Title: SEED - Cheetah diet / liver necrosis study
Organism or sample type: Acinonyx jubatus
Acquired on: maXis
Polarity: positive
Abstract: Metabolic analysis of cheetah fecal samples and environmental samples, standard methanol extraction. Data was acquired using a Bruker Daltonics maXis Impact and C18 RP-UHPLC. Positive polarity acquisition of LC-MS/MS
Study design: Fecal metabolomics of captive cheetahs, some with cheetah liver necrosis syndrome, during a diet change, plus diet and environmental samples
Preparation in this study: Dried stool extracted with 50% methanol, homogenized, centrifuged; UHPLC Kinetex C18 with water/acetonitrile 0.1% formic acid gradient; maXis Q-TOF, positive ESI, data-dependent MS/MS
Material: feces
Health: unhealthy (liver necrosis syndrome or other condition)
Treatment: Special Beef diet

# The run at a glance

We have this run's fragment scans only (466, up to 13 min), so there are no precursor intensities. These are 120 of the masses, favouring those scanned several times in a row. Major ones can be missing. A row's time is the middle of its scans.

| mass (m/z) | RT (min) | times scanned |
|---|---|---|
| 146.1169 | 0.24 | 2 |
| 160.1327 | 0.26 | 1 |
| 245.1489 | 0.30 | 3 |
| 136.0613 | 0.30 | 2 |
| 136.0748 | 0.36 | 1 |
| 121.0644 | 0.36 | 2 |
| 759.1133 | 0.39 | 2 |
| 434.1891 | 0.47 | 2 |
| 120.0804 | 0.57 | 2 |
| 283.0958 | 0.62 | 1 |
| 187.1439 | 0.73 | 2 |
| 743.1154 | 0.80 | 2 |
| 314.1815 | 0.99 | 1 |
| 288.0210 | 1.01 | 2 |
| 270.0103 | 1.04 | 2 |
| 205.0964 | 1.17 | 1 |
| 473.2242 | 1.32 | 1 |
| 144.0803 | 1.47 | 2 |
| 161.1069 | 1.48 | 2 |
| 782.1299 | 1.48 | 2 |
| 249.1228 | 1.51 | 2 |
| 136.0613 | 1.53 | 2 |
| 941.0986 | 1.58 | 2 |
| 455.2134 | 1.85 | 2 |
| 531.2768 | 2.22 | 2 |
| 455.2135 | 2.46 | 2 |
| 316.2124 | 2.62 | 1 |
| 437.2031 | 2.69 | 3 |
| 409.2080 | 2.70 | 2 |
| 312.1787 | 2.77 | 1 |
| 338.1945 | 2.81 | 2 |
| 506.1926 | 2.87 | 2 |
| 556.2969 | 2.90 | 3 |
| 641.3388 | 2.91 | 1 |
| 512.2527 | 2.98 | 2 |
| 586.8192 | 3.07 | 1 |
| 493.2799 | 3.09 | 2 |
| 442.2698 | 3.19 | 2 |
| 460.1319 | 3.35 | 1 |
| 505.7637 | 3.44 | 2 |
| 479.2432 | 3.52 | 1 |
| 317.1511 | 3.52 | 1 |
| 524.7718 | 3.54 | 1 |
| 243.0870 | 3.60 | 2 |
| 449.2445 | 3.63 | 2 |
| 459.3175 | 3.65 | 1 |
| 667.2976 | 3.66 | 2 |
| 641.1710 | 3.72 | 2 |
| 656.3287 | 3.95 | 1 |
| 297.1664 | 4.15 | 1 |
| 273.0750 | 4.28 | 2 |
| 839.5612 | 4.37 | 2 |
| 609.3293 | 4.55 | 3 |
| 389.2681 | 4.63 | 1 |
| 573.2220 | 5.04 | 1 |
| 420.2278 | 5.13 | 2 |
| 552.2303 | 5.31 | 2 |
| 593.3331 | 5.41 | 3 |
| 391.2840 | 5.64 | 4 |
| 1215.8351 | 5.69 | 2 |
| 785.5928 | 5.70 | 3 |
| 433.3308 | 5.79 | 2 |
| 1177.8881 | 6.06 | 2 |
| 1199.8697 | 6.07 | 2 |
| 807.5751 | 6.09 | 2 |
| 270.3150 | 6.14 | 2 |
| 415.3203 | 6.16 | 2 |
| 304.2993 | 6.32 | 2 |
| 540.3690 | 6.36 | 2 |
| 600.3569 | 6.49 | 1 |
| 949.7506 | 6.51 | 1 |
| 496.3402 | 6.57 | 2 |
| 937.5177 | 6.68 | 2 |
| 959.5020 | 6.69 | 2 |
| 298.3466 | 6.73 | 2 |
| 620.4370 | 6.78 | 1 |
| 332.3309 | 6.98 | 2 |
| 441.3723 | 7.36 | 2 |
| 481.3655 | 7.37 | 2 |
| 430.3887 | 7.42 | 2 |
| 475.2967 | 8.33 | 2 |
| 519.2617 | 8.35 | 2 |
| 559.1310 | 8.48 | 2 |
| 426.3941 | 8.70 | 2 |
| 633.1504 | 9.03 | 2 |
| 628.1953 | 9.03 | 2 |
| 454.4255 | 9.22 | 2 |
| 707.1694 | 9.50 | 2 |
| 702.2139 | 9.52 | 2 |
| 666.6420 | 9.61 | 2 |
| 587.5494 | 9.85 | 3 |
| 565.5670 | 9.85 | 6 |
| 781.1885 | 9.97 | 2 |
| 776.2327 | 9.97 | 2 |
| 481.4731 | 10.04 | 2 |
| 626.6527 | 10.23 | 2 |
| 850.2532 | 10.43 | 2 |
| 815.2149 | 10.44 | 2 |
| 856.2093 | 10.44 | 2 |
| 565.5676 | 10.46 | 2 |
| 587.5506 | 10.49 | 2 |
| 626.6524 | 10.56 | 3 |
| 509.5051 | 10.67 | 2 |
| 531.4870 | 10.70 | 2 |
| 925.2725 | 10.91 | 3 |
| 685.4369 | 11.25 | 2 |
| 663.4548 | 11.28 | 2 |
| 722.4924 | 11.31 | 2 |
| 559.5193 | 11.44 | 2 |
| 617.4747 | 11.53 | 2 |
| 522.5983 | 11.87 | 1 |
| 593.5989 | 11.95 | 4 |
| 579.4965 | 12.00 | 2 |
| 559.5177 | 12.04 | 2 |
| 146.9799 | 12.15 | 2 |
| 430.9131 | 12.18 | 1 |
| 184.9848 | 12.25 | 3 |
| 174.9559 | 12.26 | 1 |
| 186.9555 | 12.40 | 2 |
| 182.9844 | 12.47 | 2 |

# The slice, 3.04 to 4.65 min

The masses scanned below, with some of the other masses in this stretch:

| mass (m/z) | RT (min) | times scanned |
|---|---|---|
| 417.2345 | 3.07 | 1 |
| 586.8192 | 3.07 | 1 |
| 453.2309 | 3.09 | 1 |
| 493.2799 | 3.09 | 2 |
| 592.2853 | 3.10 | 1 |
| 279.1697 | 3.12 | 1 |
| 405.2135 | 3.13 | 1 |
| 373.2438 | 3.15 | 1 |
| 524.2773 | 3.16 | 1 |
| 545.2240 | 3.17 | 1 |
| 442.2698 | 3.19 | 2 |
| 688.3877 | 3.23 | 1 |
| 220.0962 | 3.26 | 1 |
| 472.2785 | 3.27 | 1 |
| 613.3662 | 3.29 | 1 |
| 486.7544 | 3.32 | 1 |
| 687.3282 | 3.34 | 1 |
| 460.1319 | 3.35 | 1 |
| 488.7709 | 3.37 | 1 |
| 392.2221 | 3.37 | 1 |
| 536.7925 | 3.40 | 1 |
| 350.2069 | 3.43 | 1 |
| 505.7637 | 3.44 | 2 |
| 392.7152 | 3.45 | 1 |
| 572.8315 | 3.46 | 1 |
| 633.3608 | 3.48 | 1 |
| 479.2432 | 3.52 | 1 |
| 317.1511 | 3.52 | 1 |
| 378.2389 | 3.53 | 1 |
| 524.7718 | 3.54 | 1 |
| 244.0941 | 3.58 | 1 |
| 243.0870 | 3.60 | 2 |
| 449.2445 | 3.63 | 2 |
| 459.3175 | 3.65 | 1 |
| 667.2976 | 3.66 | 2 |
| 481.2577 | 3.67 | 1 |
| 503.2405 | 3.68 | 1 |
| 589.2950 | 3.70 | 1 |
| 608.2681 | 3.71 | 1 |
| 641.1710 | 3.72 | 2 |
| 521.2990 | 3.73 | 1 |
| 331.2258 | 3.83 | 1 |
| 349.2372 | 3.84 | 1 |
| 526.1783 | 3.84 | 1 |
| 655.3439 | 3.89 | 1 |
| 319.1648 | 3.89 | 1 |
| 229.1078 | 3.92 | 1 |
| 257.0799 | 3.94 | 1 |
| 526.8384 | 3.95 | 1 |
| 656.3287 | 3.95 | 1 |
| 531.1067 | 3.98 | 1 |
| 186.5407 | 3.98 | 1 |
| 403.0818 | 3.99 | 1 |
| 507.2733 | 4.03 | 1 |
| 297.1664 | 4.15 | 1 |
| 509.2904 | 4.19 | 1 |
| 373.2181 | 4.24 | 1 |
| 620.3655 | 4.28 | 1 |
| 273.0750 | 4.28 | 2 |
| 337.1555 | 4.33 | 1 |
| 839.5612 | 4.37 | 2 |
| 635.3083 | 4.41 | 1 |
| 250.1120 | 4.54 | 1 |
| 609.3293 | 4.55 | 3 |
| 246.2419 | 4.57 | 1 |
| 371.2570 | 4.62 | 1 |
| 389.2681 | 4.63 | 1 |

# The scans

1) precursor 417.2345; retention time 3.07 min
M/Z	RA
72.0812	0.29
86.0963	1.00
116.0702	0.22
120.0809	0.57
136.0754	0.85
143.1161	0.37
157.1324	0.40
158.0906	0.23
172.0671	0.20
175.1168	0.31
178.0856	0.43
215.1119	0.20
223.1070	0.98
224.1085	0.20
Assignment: Low-mass fragments fit 120.0809 C8H10N+, 116.0702 C5H10NO2+, 86.0963 C5H12N+, 72.0812 C4H10N+.

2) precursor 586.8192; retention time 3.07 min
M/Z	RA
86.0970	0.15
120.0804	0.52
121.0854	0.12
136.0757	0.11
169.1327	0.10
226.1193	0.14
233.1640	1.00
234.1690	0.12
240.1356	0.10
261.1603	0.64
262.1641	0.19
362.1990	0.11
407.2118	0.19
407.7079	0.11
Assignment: Low-mass fragments fit 120.0804 C8H10N+, 86.0970 C5H12N+.

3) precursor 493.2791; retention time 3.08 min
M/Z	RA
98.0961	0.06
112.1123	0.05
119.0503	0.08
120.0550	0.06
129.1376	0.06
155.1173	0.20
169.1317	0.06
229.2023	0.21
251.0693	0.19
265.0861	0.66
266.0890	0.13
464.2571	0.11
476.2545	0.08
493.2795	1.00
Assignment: C28H37N4O4+; most likely C28H36N4O4 as [M+H]+. No structure assigned. Confidence 0.91.
Fragment ions:
- 493.2795: precursor
- 476.2545: C28H34N3O4+ loss of NH3
- 265.0861: C17H13O3+
- 251.0693: C16H11O3+
- 229.2023: C11H25N4O+
- 155.1173: C8H15N2O+
- 129.1376: C7H17N2+
- 120.0550: C6H6N3+
- 112.1123: C7H14N+
- 98.0961: C6H12N+
Structure candidates for C28H36N4O4 [M+H]+, most likely first:
- 0.27 O=C1C2c3cc(ccc3OC2c2ccc(O)cc2)C2CC(O)=NCCCN1CCCCNCCCN2
- 0.15 O=C1CC2NCCCNCCCCN(CCCN1)C(=O)C=Cc1ccc(O)c(c1)Oc1ccc2cc1
- 0.14 O=C1CC2NCCCNCCCCN(CCCN1)C(=O)C1c3c(cccc32)OC1c1ccc(O)cc1
- 0.44 something else

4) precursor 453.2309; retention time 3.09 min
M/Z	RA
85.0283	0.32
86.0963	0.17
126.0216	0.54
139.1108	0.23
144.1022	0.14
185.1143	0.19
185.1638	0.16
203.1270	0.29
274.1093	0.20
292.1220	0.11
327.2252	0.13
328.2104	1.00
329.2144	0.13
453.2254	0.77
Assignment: Low-mass fragments fit 144.1022 C7H14NO2+, 86.0963 C5H12N+, 85.0283 C4H5O2+.

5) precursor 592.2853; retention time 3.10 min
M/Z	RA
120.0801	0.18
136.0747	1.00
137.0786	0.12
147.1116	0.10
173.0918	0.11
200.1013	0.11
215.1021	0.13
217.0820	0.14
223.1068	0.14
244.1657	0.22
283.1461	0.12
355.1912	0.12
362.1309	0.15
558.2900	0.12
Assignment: Low-mass fragments fit 147.1116 C6H15N2O2+, 120.0801 C8H10N+.

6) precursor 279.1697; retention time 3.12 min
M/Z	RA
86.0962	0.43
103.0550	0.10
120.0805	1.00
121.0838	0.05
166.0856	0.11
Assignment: [M+H]+ of C15H22N2O3; a weak lead is H-Phe-Leu-OH, CC(C)CC(NC(=O)C(N)Cc1ccccc1)C(=O)O or something close to it. Confidence 0.55.
Fragment ions:
- 166.0856: C9H12NO2+ loss of C6H11NO
- 120.0805: C8H10N+ loss of C7H13NO3
- 103.0550: C8H7+ loss of C7H16N2O3
- 86.0962: C5H12N+ loss of C10H11NO3

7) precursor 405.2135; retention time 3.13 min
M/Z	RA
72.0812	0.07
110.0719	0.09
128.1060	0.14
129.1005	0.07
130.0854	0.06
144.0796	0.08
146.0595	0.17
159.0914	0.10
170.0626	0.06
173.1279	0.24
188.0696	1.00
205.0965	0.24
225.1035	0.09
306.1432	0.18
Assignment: [M+H]+ of C20H28N4O5; probably CC(C)C(N)C(=O)NC(C(=O)NC(Cc1c[nH]c2ccccc12)C(=O)O)C(C)O or a near isomer. Confidence 0.71.
Fragment ions:
- 306.1432: C15H20N3O4+ loss of C5H9NO
- 205.0965: C11H13N2O2+
- 188.0696: C11H10NO2+
- 173.1279: C8H17N2O2+
- 159.0914: C10H11N2+
- 146.0595: C9H8NO+
- 144.0796: C10H10N+
- 130.0854: C6H12NO2+
- 128.1060: C7H14NO+
- 110.0719: C5H8N3+
- 72.0812: C4H10N+

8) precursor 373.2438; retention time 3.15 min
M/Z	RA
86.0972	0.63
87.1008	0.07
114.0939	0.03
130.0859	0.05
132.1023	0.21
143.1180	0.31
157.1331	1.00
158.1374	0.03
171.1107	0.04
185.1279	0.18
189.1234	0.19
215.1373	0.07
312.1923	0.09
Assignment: C17H33N4O5+; most likely C17H32N4O5 as [M+H]+. No structure assigned. Confidence 0.95.
Fragment ions:
- 215.1373: C10H19N2O3+ loss of C7H14N2O2
- 189.1234: C8H17N2O3+ loss of C9H16N2O2
- 185.1279: C9H17N2O2+ loss of C8H16N2O3
- 157.1331: C8H17N2O+
- 143.1180: C7H15N2O+
- 132.1023: C6H14NO2+
- 130.0859: C6H12NO2+
- 86.0972: C5H12N+

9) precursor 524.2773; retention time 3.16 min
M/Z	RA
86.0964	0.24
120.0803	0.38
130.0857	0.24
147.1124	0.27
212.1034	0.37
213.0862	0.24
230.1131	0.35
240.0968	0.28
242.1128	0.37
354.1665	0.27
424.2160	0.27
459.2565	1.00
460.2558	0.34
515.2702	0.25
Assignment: Low-mass fragments fit 120.0803 C8H10N+, 86.0964 C5H12N+.

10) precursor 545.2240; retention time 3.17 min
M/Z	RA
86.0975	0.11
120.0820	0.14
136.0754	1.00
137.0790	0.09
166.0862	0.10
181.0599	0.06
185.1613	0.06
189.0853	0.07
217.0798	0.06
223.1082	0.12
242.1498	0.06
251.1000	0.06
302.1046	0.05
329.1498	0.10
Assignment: C26H33N4O9+; most likely C26H32N4O9 as [M+H]+. No structure assigned. Confidence 0.95.
Fragment ions:
- 329.1498: C18H21N2O4+
- 242.1498: C11H20N3O3+
- 223.1082: C11H15N2O3+
- 217.0798: C8H13N2O5+
- 189.0853: C7H13N2O4+
- 181.0599: C8H9N2O3+
- 166.0862: C9H12NO2+
- 136.0754: C8H10NO+
Structure candidates for C26H32N4O9 [M+H]+, most likely first:
- 0.21 NC(CCC(=O)O)C(=O)NC(CO)C(=O)NC(Cc1ccc(O)cc1)C(=O)NC(Cc1ccccc1)C(=O)O (in silico)
- 0.79 something else

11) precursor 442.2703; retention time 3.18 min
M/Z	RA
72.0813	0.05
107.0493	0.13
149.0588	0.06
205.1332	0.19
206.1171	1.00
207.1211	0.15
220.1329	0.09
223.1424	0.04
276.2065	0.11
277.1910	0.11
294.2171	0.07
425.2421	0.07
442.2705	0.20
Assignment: C25H36N3O4+; most likely C25H35N3O4 as [M+H]+. No structure assigned. Confidence 0.88.
Fragment ions:
- 442.2705: precursor
- 425.2421: C25H33N2O4+ loss of NH3
- 294.2171: C16H28N3O2+ loss of C9H8O2
- 277.1910: C16H25N2O2+ loss of C9H11NO2
- 276.2065: C16H26N3O+ loss of C9H10O3
- 223.1424: C12H19N2O2+
- 220.1329: C13H18NO2+
- 206.1171: C12H16NO2+
- 205.1332: C12H17N2O+
- 149.0588: C9H9O2+
- 107.0493: C7H7O+
- 72.0813: C4H10N+
Structure candidates for C25H35N3O4 [M+H]+, most likely first:
- 0.11 NCCCCN(CCCNC(=O)CCc1ccc(O)cc1)C(=O)CCc1ccc(O)cc1 (in silico)
- 0.05 O=C(CCc1ccc(O)cc1)NCCCCNCCCNC(=O)CCc1ccc(O)cc1 (in silico)
- 0.84 something else

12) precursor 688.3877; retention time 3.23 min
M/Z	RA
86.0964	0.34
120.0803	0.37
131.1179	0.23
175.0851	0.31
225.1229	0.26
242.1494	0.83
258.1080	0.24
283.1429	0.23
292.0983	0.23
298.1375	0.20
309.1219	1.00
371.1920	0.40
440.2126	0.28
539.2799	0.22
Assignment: Tentative composition C30H54N7O11+. Confidence 0.53.
Fragment ions:
- 309.1219: C18H17N2O3+
- 283.1429: C17H19N2O2+
- 242.1494: C11H20N3O3+
- 225.1229: C11H17N2O3+
- 175.0851: C10H11N2O+
- 131.1179: C6H15N2O+
- 120.0803: C8H10N+
- 86.0964: C5H12N+

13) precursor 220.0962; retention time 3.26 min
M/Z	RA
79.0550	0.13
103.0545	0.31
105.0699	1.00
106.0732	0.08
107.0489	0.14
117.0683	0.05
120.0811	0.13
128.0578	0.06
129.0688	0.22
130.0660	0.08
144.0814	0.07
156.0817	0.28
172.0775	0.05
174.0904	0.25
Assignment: Composition C12H14NO3+; not identified further. Confidence 0.99.
Fragment ions:
- 174.0904: C11H12NO+ loss of CH2O2
- 144.0814: C10H10N+ loss of C2H4O3
- 129.0688: C10H9+ loss of C2H5NO3
- 120.0811: C8H10N+ loss of C4H4O3
- 107.0489: C7H7O+ loss of C5H7NO2
- 105.0699: C8H9+ loss of C4H5NO3
- 103.0545: C8H7+ loss of C4H7NO3
- 79.0550: C6H7+ loss of C6H7NO3

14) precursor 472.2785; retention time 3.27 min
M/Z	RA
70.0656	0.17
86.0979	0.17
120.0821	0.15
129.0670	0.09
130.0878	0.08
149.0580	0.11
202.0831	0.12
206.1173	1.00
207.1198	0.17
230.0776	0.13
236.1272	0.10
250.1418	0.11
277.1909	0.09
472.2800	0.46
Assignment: C26H38N3O5+; most likely C26H37N3O5 as [M+H]+. No structure assigned. A better scan would help confirm this. Confidence 0.79.
Fragment ions:
- 472.2800: precursor
- 277.1909: C16H25N2O2+ loss of C10H13NO3
- 250.1418: C14H20NO3+
- 236.1272: C13H18NO3+
- 230.0776: C8H12N3O5+
- 206.1173: C12H16NO2+
- 149.0580: C7H7N3O+•
- 70.0656: C4H8N+
Structure candidates for C26H37N3O5 [M+H]+, most likely first:
- 0.14 COc1cc(CCC(=O)NCCCCNCCCNC(=O)CCc2ccc(O)cc2)ccc1O (in silico)
- 0.86 something else

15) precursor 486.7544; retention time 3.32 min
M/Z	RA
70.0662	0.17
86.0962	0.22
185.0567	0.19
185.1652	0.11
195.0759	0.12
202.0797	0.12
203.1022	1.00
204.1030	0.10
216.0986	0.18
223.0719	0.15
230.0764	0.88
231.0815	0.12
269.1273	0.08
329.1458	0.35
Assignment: Low-mass fragments fit 86.0962 C5H12N+.

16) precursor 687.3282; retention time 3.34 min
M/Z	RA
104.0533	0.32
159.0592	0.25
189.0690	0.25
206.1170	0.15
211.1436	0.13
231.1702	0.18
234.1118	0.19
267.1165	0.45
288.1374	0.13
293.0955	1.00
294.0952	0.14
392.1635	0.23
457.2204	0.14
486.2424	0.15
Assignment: Formula candidates: C40H51N2O4S2+ 0.22.

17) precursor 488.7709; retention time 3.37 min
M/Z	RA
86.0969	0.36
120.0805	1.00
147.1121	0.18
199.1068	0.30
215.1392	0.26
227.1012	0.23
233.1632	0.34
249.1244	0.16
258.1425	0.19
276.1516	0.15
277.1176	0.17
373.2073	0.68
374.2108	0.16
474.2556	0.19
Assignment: Low-mass fragments fit 147.1121 C6H15N2O2+, 120.0805 C8H10N+, 86.0969 C5H12N+.

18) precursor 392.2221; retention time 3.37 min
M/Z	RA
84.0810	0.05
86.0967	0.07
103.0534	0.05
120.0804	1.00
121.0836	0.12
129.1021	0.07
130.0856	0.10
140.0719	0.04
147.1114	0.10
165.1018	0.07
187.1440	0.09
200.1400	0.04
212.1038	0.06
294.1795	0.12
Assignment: Low-mass fragments fit 147.1114 C6H15N2O2+, 120.0804 C8H10N+, 86.0967 C5H12N+, 84.0810 C5H10N+.

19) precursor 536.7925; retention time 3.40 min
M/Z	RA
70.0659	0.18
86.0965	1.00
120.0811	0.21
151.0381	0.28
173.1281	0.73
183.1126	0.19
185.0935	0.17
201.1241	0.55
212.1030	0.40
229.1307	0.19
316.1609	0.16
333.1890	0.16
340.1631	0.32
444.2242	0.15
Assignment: Low-mass fragments fit 120.0811 C8H10N+, 86.0965 C5H12N+, 70.0659 C4H8N+.

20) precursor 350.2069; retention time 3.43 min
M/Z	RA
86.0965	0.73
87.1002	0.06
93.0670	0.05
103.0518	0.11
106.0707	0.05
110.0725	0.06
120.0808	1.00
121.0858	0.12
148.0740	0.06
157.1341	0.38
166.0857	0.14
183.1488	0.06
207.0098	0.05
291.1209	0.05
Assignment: [M+H]+ of C18H27N3O4; a weak lead is Ile-Ala-Phe, CCC(C)C(N)C(=O)NC(C)C(=O)NC(Cc1ccccc1)C(=O)O or something close to it. Confidence 0.68.
Fragment ions:
- 183.1488: C10H19N2O+ loss of C8H9NO3
- 166.0857: C9H12NO2+ loss of C9H16N2O2
- 157.1341: C8H17N2O+ loss of C10H11NO3
- 120.0808: C8H10N+
- 86.0965: C5H12N+

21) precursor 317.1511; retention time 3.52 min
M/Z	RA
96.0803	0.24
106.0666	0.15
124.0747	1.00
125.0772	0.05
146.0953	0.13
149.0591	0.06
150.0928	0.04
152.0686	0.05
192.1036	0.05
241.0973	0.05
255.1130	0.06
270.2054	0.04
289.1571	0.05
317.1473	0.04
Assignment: C17H21N2O4+; most likely C17H20N2O4 as [M+H]+. No structure assigned. Confidence 0.90.
Fragment ions:
- 317.1473: precursor
- 255.1130: C15H15N2O2+ loss of C2H6O2
- 241.0973: C14H13N2O2+ loss of C3H8O2
- 149.0591: C9H9O2+ loss of C8H12N2O2
- 146.0953: C10H12N+ loss of C7H9NO4
- 124.0747: C7H10NO+ loss of C10H11NO3
- 96.0803: C6H10N+

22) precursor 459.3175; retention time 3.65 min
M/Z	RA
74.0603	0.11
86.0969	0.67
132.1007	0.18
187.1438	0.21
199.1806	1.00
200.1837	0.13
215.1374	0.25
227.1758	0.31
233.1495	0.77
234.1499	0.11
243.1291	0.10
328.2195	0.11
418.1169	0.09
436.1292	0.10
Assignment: C22H43N4O6+; most likely C22H42N4O6 as [M+H]+. No structure assigned. Confidence 0.98. Class: Polypeptides.
Fragment ions:
- 243.1291: C6H19N4O6+
- 233.1495: C10H21N2O4+
- 227.1758: C12H23N2O2+
- 215.1374: C10H19N2O3+
- 199.1806: C11H23N2O+
- 187.1438: C9H19N2O2+
- 132.1007: C6H14NO2+
- 86.0969: C5H12N+
- 74.0603: C3H8NO+

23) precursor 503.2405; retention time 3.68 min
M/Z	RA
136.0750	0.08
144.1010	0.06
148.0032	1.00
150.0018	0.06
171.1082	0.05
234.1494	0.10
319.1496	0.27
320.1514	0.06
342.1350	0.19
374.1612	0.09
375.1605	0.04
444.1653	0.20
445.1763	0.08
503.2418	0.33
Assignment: C21H40N2NaO8S+; most likely C21H40N2O8S as [M+Na]+. No structure assigned. Confidence 0.92. Class: Fatty Acyls.
Fragment ions:
- 503.2418: precursor
- 444.1653: C18H31NNaO8S+ loss of C3H9N
- 342.1350: C14H25NNaO5S+ loss of C7H15NO3
- 234.1494: C14H20NO2+
- 150.0018: C3H4NO6+
- 144.1010: C7H14NO2+
- 136.0750: C8H10NO+
Structure candidates for C21H40N2O8S [M+Na]+, most likely first:
- 0.22 C[N+](C)(C)CC(CC(=O)[O-])OC(=O)CCCCCCCCCCC(=O)NCCS(=O)(=O)O (in silico)
- 0.78 something else

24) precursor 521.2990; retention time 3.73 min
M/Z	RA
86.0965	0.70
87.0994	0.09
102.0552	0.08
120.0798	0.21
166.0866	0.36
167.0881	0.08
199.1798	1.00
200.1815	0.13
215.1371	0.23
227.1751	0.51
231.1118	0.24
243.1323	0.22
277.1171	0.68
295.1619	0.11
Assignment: C26H41N4O7+; most likely C26H40N4O7 as [M+H]+. No structure assigned. Confidence 0.98.
Fragment ions:
- 277.1171: C14H17N2O4+
- 243.1323: C11H19N2O4+
- 231.1118: C13H15N2O2+
- 227.1751: C12H23N2O2+
- 215.1371: C10H19N2O3+
- 199.1798: C11H23N2O+
- 166.0866: C9H12NO2+
- 120.0798: C8H10N+
- 102.0552: C4H8NO2+
- 86.0965: C5H12N+
Structure candidates for C26H40N4O7 [M+H]+, most likely first:
- 0.11 CCC(C)C(N)C(=O)NC(C(=O)NC(CCC(=O)O)C(=O)NC(Cc1ccccc1)C(=O)O)C(C)CC (in silico)
- 0.04 CCC(C)C(N)C(=O)NC(CC(C)C)C(=O)NC(CCC(=O)O)C(=O)NC(Cc1ccccc1)C(=O)O (in silico)
- 0.04 CCC(C)C(NC(=O)C(N)CC(C)C)C(=O)NC(CCC(=O)O)C(=O)NC(Cc1ccccc1)C(=O)O (in silico)
- 0.81 something else

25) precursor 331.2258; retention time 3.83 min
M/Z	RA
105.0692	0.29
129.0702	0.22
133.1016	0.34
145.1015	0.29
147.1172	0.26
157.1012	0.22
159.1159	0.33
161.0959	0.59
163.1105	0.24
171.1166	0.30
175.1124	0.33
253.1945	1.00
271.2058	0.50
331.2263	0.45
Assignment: Composition C21H31O3+; not identified further. Confidence 1.00.
Fragment ions:
- 331.2263: precursor
- 271.2058: C19H27O+ loss of C2H4O2
- 253.1945: C19H25+ loss of C2H6O3
- 175.1124: C12H15O+ loss of C9H16O2
- 171.1166: C13H15+ loss of C8H16O3
- 163.1105: C11H15O+ loss of C10H16O2
- 161.0959: C11H13O+ loss of C10H18O2
- 159.1159: C12H15+ loss of C9H16O3
- 157.1012: C12H13+ loss of C9H18O3
- 147.1172: C11H15+ loss of C10H16O3
- 145.1015: C11H13+ loss of C10H18O3
- 133.1016: C10H13+ loss of C11H18O3
- 129.0702: C10H9+
- 105.0692: C8H9+

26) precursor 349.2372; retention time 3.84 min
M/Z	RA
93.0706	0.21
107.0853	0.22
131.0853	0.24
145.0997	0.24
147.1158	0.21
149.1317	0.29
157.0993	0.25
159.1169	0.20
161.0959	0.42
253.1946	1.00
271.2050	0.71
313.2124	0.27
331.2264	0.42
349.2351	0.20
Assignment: C21H33O4+; most likely C21H32O4 as [M+H]+. No structure assigned. Confidence 0.80.
Fragment ions:
- 349.2351: precursor
- 331.2264: C21H31O3+ loss of H2O
- 271.2050: C19H27O+ loss of C2H6O3
- 253.1946: C19H25+
- 161.0959: C11H13O+ loss of C10H20O3
- 159.1169: C12H15+ loss of C9H18O4
- 149.1317: C11H17+
- 147.1158: C11H15+
- 145.0997: C11H13+
- 131.0853: C10H11+
- 107.0853: C8H11+
- 93.0706: C7H9+
Structure candidates for C21H32O4 [M+H]+, most likely first:
- 0.44 CC(=O)C1(O)CCC2C3CCC4CC(O)CCC4(C)C3C(=O)CC21C
- 0.30 Alfadolone, CC12CC(=O)C3C(CCC4CC(O)CCC43C)C1CCC2C(=O)CO
- 0.06 CC(=O)C1(O)CCC2C3CC(=O)C4CC(O)CCC4(C)C3CCC21C
- 0.20 something else

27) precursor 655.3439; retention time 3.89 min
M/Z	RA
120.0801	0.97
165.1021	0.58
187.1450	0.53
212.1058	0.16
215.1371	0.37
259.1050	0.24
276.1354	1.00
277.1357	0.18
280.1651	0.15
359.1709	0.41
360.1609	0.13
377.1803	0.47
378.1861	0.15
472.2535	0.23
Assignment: C33H47N6O8+; most likely C33H46N6O8 as [M+H]+. No structure assigned. Confidence 0.99.
Fragment ions:
- 472.2535: C24H34N5O5+ loss of C9H13NO3
- 377.1803: C18H25N4O5+
- 280.1651: C14H22N3O3+
- 212.1058: C14H14NO+
- 165.1021: C9H13N2O+
- 120.0801: C8H10N+
Structure candidates for C33H46N6O8 [M+H]+, most likely first:
- 0.13 CCC(C)C(NC(=O)C(NC(=O)C(CCC(N)=O)NC(=O)C(N)Cc1ccccc1)C(C)O)C(=O)NC(Cc1ccccc1)C(=O)O (in silico)
- 0.08 CC(C)CC(NC(=O)C(NC(=O)C(CCC(N)=O)NC(=O)C(N)Cc1ccccc1)C(C)O)C(=O)NC(Cc1ccccc1)C(=O)O (in silico)
- 0.79 something else

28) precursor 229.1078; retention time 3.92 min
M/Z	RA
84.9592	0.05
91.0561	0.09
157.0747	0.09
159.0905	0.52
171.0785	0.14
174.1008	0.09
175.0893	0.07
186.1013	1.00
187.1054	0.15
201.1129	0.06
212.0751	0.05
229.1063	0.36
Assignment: C12H13N4O+; most likely C12H12N4O as [M+H]+. No structure assigned. Confidence 0.94.
Fragment ions:
- 229.1063: precursor
- 201.1129: C11H13N4+ loss of CO
- 186.1013: C11H12N3+ loss of HNCO
- 174.1008: C10H12N3+ loss of C2HNO
- 171.0785: C10H9N3+•
- 159.0905: C10H11N2+ loss of C2H2N2O
- 157.0747: C10H9N2+ loss of C2H4N2O

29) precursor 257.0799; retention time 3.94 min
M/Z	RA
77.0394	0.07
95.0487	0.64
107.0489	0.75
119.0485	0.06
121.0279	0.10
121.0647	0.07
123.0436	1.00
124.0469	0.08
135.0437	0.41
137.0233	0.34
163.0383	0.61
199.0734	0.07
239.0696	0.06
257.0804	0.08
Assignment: C15H12O4, seen as [M+H]+. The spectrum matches Dihydrodaidzein, O=C1c2ccc(O)cc2OCC1c1ccc(O)cc1 (MSI level 2). Stereochemistry is not determined.
Fragment ions:
- 257.0804: precursor
- 239.0696: C15H11O3+ loss of H2O
- 199.0734: C13H11O2+ loss of C2H2O2
- 163.0383: C9H7O3+ (piece *C1COc2cc(O)ccc2C1=O)
- 137.0233: C7H5O3+ loss of C8H8O
- 135.0437: C8H7O2+ loss of C7H6O2
- 123.0436: C7H7O2+ loss of C8H6O2
- 121.0647: C8H9O+ loss of C7H4O3
- 121.0279: C7H5O2+ loss of C8H8O2
- 119.0485: C8H7O+ loss of C7H6O3
- 107.0489: C7H7O+ loss of C8H6O3
- 95.0487: C6H7O+ (piece *c1ccc(O)cc1)
- 77.0394: C6H5+ phenyl

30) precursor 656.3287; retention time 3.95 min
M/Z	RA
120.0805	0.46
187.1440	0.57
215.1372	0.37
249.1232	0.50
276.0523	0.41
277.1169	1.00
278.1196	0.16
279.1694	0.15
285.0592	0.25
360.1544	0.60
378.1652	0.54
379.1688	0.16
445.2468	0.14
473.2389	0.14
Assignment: C33H46N5O9+; most likely C33H45N5O9 as [M+H]+. No structure assigned. Confidence 0.98. Class: Carboxylic acids and derivatives.
Fragment ions:
- 445.2468: C28H33N2O3+
- 378.1652: C18H24N3O6+
- 360.1544: C18H22N3O5+
- 279.1694: C15H23N2O3+
- 277.1169: C14H17N2O4+
- 249.1232: C13H17N2O3+
- 187.1440: C9H19N2O2+
- 120.0805: C8H10N+
Structure candidates for C33H45N5O9 [M+H]+, most likely first:
- 0.12 CCC(C)C(NC(=O)C(NC(=O)C(CCC(=O)O)NC(=O)C(N)Cc1ccccc1)C(C)O)C(=O)NC(Cc1ccccc1)C(=O)O (in silico)
- 0.07 CC(C)CC(NC(=O)C(NC(=O)C(CCC(=O)O)NC(=O)C(N)Cc1ccccc1)C(C)O)C(=O)NC(Cc1ccccc1)C(=O)O (in silico)
- 0.81 something else

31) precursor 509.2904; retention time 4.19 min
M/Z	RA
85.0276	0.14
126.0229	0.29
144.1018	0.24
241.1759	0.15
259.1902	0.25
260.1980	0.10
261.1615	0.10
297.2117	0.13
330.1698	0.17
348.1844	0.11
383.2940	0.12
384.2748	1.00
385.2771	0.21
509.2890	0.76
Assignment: C23H45N2O8S+; most likely C23H44N2O8S as [M+H]+. No structure assigned. Confidence 0.94.
Fragment ions:
- 509.2890: precursor
- 384.2748: C21H38NO5+ loss of C2H7NO3S
- 348.1844: C16H30NO5S+ loss of C7H15NO3
- 259.1902: C14H27O4+
- 144.1018: C7H14NO2+
- 85.0276: C4H5O2+
Structure candidates for C23H44N2O8S [M+H]+, most likely first:
- 0.22 C[N+](C)(C)CC(CC(=O)[O-])OC(=O)CCCCCCCCCCCCC(=O)NCCS(=O)(=O)O (in silico)
- 0.78 something else

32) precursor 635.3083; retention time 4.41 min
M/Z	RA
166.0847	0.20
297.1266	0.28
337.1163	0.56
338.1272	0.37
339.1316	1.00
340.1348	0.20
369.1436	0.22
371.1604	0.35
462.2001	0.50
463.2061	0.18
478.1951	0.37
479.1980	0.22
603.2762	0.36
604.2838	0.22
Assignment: C34H43N4O8+; most likely C34H42N4O8 as [M+H]+. No structure assigned. Confidence 0.95.
Fragment ions:
- 604.2838: C33H40N4O7+•
- 603.2762: C33H39N4O7+ loss of CH4O
- 478.1951: C26H28N3O6+ loss of C8H15NO2
- 462.2001: C26H28N3O5+ loss of C8H15NO3
- 369.1436: C20H21N2O5+
- 339.1316: C19H19N2O4+
- 338.1272: C22H16N3O+
- 337.1163: C19H17N2O4+
Structure candidates for C34H42N4O8 [M+H]+, most likely first:
- 0.21 CCC1=C(C)C(Cc2[nH]c(C3c4[nH]c(CC5NC(=O)C(C)=C5CCO)c(C)c4C(=O)C3C(=O)OC)c(CCC(=O)O)c2C)NC1=O (in silico)
- 0.79 something else

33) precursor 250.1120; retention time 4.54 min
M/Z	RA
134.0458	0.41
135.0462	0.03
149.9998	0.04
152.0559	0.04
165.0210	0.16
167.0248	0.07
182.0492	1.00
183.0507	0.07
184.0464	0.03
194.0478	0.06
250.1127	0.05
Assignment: C11H16N5S+; most likely C11H15N5S as [M+H]+. No structure assigned. Confidence 0.98.
Fragment ions:
- 250.1127: precursor
- 194.0478: C7H8N5S+ loss of C4H8
- 182.0492: C6H8N5S+ loss of C5H8
- 134.0458: C5H4N5+ loss of C6H12S
Structure candidates for C11H15N5S [M+H]+, most likely first:
- 0.34 N-(3-methylbut-2-enyl)-2-methylsulfanyl-7H-purin-6-amine, CSc1nc(NCC=C(C)C)c2[nH]cnc2n1
- 0.66 something else

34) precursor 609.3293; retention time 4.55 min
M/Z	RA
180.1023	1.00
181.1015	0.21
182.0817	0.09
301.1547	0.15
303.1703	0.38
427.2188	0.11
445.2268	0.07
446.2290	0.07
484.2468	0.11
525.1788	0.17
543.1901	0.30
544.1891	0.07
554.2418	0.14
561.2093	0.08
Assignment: C33H45N4O7+; most likely C33H44N4O7 as [M+H]+. No structure assigned. Confidence 0.91.
Fragment ions:
- 484.2468: C31H34NO4+
- 445.2268: C31H29N2O+
- 303.1703: C17H23N2O3+
- 301.1547: C17H21N2O3+
- 182.0817: C9H12NO3+
- 181.1015: C14H13+
- 180.1023: C10H14NO2+
Structure candidates for C33H44N4O7 [M+H]+, most likely first:
- 0.23 CCC1=C(C)C(Cc2[nH]c(Cc3[nH]c(CC4NC(=O)C(C)=C4CCO)c(C)c3CCC(=O)O)c(CCC(=O)O)c2C)NC1=O
- 0.06 CC=C1C(=O)NC(Cc2[nH]c(Cc3[nH]c(=CC4NC(=O)C(C)C4CC)c(=CO)c3CCC(=O)O)c(CCC(=O)O)c2C)C1C
- 0.05 CCC1C(=O)NC(Cc2[nH]c(Cc3[nH]c(C=C4NC(=O)C(C)C4CC)c(C)c3CCC(=O)O)c(CCC(=O)O)c2C)C1=CO
- 0.66 something else

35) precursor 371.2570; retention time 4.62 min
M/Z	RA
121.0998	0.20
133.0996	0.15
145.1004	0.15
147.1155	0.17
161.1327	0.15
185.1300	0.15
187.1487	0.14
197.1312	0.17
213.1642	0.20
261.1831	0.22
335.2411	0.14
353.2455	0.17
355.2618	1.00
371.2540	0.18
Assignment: Level 3: related to the [M+H-2H2O]+ ion of 1,3,12-Trihydroxycholan-24-oic acid, CC(CCC(=O)O)C1CCC2C3CCC4CC(O)CC(O)C4(C)C3CC(O)C12C, with -H2 (-2.0157 Da). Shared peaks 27, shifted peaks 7. Ion formula C24H35O3+. The formula is firmer than the structure.
Fragment ions:
- 371.2540: precursor
- 353.2455: C24H33O2+ loss of H2O
- 261.1831: C17H25O2+ loss of C7H10O
- 213.1642: C16H21+ loss of C8H14O3
- 197.1312: C15H17+ loss of C9H18O3
- 187.1487: C14H19+ loss of C10H16O3
- 161.1327: C12H17+
- 147.1155: C11H15+
- 145.1004: C11H13+
- 133.0996: C10H13+
- 121.0998: C9H13+

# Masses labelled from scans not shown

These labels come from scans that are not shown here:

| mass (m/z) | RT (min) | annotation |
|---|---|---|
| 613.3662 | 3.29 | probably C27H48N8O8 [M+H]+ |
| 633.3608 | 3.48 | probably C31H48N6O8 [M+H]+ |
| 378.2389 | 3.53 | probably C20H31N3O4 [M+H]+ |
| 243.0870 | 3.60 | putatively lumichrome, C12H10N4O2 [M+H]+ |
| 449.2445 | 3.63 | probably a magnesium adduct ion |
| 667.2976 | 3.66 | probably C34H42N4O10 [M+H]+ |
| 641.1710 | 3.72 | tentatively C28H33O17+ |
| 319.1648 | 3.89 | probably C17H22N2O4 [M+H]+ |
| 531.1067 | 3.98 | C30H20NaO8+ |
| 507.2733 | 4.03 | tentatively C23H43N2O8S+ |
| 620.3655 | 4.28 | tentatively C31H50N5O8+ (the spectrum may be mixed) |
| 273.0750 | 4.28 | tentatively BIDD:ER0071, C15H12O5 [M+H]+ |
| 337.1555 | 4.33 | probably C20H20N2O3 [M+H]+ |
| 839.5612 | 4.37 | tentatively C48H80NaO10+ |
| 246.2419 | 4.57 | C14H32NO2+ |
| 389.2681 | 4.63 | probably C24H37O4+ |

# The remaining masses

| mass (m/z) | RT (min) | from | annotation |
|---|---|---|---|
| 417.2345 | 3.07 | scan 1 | unknown |
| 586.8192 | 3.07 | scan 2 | unknown |
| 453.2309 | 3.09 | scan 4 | unknown |
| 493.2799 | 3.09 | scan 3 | probably C28H36N4O4 [M+H]+ |
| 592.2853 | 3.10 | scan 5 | unknown |
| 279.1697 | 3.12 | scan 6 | tentatively H-Phe-Leu-OH or an isomer, C15H22N2O3 [M+H]+ |
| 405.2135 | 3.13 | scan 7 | likely CC(C)C(N)C(=O)NC(C(=O)NC(Cc1c[nH]c2ccccc12)C(=O)O)C(C)O or an isomer, C20H28N4O5 [M+H]+ |
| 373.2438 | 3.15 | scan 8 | probably C17H32N4O5 [M+H]+ |
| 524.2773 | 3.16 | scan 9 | unknown |
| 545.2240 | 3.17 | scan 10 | probably C26H32N4O9 [M+H]+ |
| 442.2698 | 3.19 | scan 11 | probably C25H35N3O4 [M+H]+ |
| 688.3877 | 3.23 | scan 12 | tentatively C30H54N7O11+ |
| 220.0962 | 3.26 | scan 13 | C12H14NO3+ |
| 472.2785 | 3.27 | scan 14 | probably C26H37N3O5 [M+H]+ |
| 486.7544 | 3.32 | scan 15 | unknown |
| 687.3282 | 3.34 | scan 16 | unknown |
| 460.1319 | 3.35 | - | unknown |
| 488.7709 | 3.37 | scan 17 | unknown |
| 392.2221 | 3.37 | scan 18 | unknown |
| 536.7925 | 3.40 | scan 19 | unknown |
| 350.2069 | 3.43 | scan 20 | tentatively Ile-Ala-Phe or an isomer, C18H27N3O4 [M+H]+ |
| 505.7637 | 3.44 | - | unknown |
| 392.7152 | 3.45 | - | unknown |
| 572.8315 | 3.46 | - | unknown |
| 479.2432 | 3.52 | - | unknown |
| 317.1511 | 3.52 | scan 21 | probably C17H20N2O4 [M+H]+ |
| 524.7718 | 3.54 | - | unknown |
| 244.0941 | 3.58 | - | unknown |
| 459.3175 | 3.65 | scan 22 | probably C22H42N4O6 [M+H]+ |
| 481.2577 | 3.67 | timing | probably [M+H]+ of the molecule that gives 503.2405 (C21H40N2O8S) |
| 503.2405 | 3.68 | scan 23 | probably C21H40N2O8S [M+Na]+ |
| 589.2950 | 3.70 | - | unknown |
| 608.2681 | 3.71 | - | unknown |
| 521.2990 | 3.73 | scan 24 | probably C26H40N4O7 [M+H]+ |
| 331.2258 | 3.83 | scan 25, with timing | probably [M+H-H2O]+ of the molecule that gives 349.2372 (C21H32O4) |
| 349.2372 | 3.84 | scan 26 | probably C21H32O4 [M+H]+ |
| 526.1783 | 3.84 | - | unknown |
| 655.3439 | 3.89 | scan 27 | probably C33H46N6O8 [M+H]+ |
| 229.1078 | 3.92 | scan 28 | probably C12H12N4O [M+H]+ |
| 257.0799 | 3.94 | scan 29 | putatively Dihydrodaidzein, C15H12O4 [M+H]+ |
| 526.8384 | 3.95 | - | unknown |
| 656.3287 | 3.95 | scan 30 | probably C33H45N5O9 [M+H]+ |
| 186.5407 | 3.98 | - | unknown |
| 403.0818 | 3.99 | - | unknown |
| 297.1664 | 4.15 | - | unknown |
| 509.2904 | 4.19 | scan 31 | probably C23H44N2O8S [M+H]+ |
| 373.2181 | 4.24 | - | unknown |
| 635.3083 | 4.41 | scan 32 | probably C34H42N4O8 [M+H]+ |
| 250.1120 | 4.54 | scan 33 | probably C11H15N5S [M+H]+ |
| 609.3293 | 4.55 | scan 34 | probably C33H44N4O7 [M+H]+ |
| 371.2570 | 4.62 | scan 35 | C24H35O3+ |

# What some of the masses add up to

- At 3.68 min, 2 masses probably come from one molecule, C21H40N2O8S: 503.2405 [M+Na]+ and 481.2577 [M+H]+.
- At 3.84 min, 2 masses probably come from one molecule, C21H32O4: 349.2372 [M+H]+ and 331.2258 [M+H-H2O]+.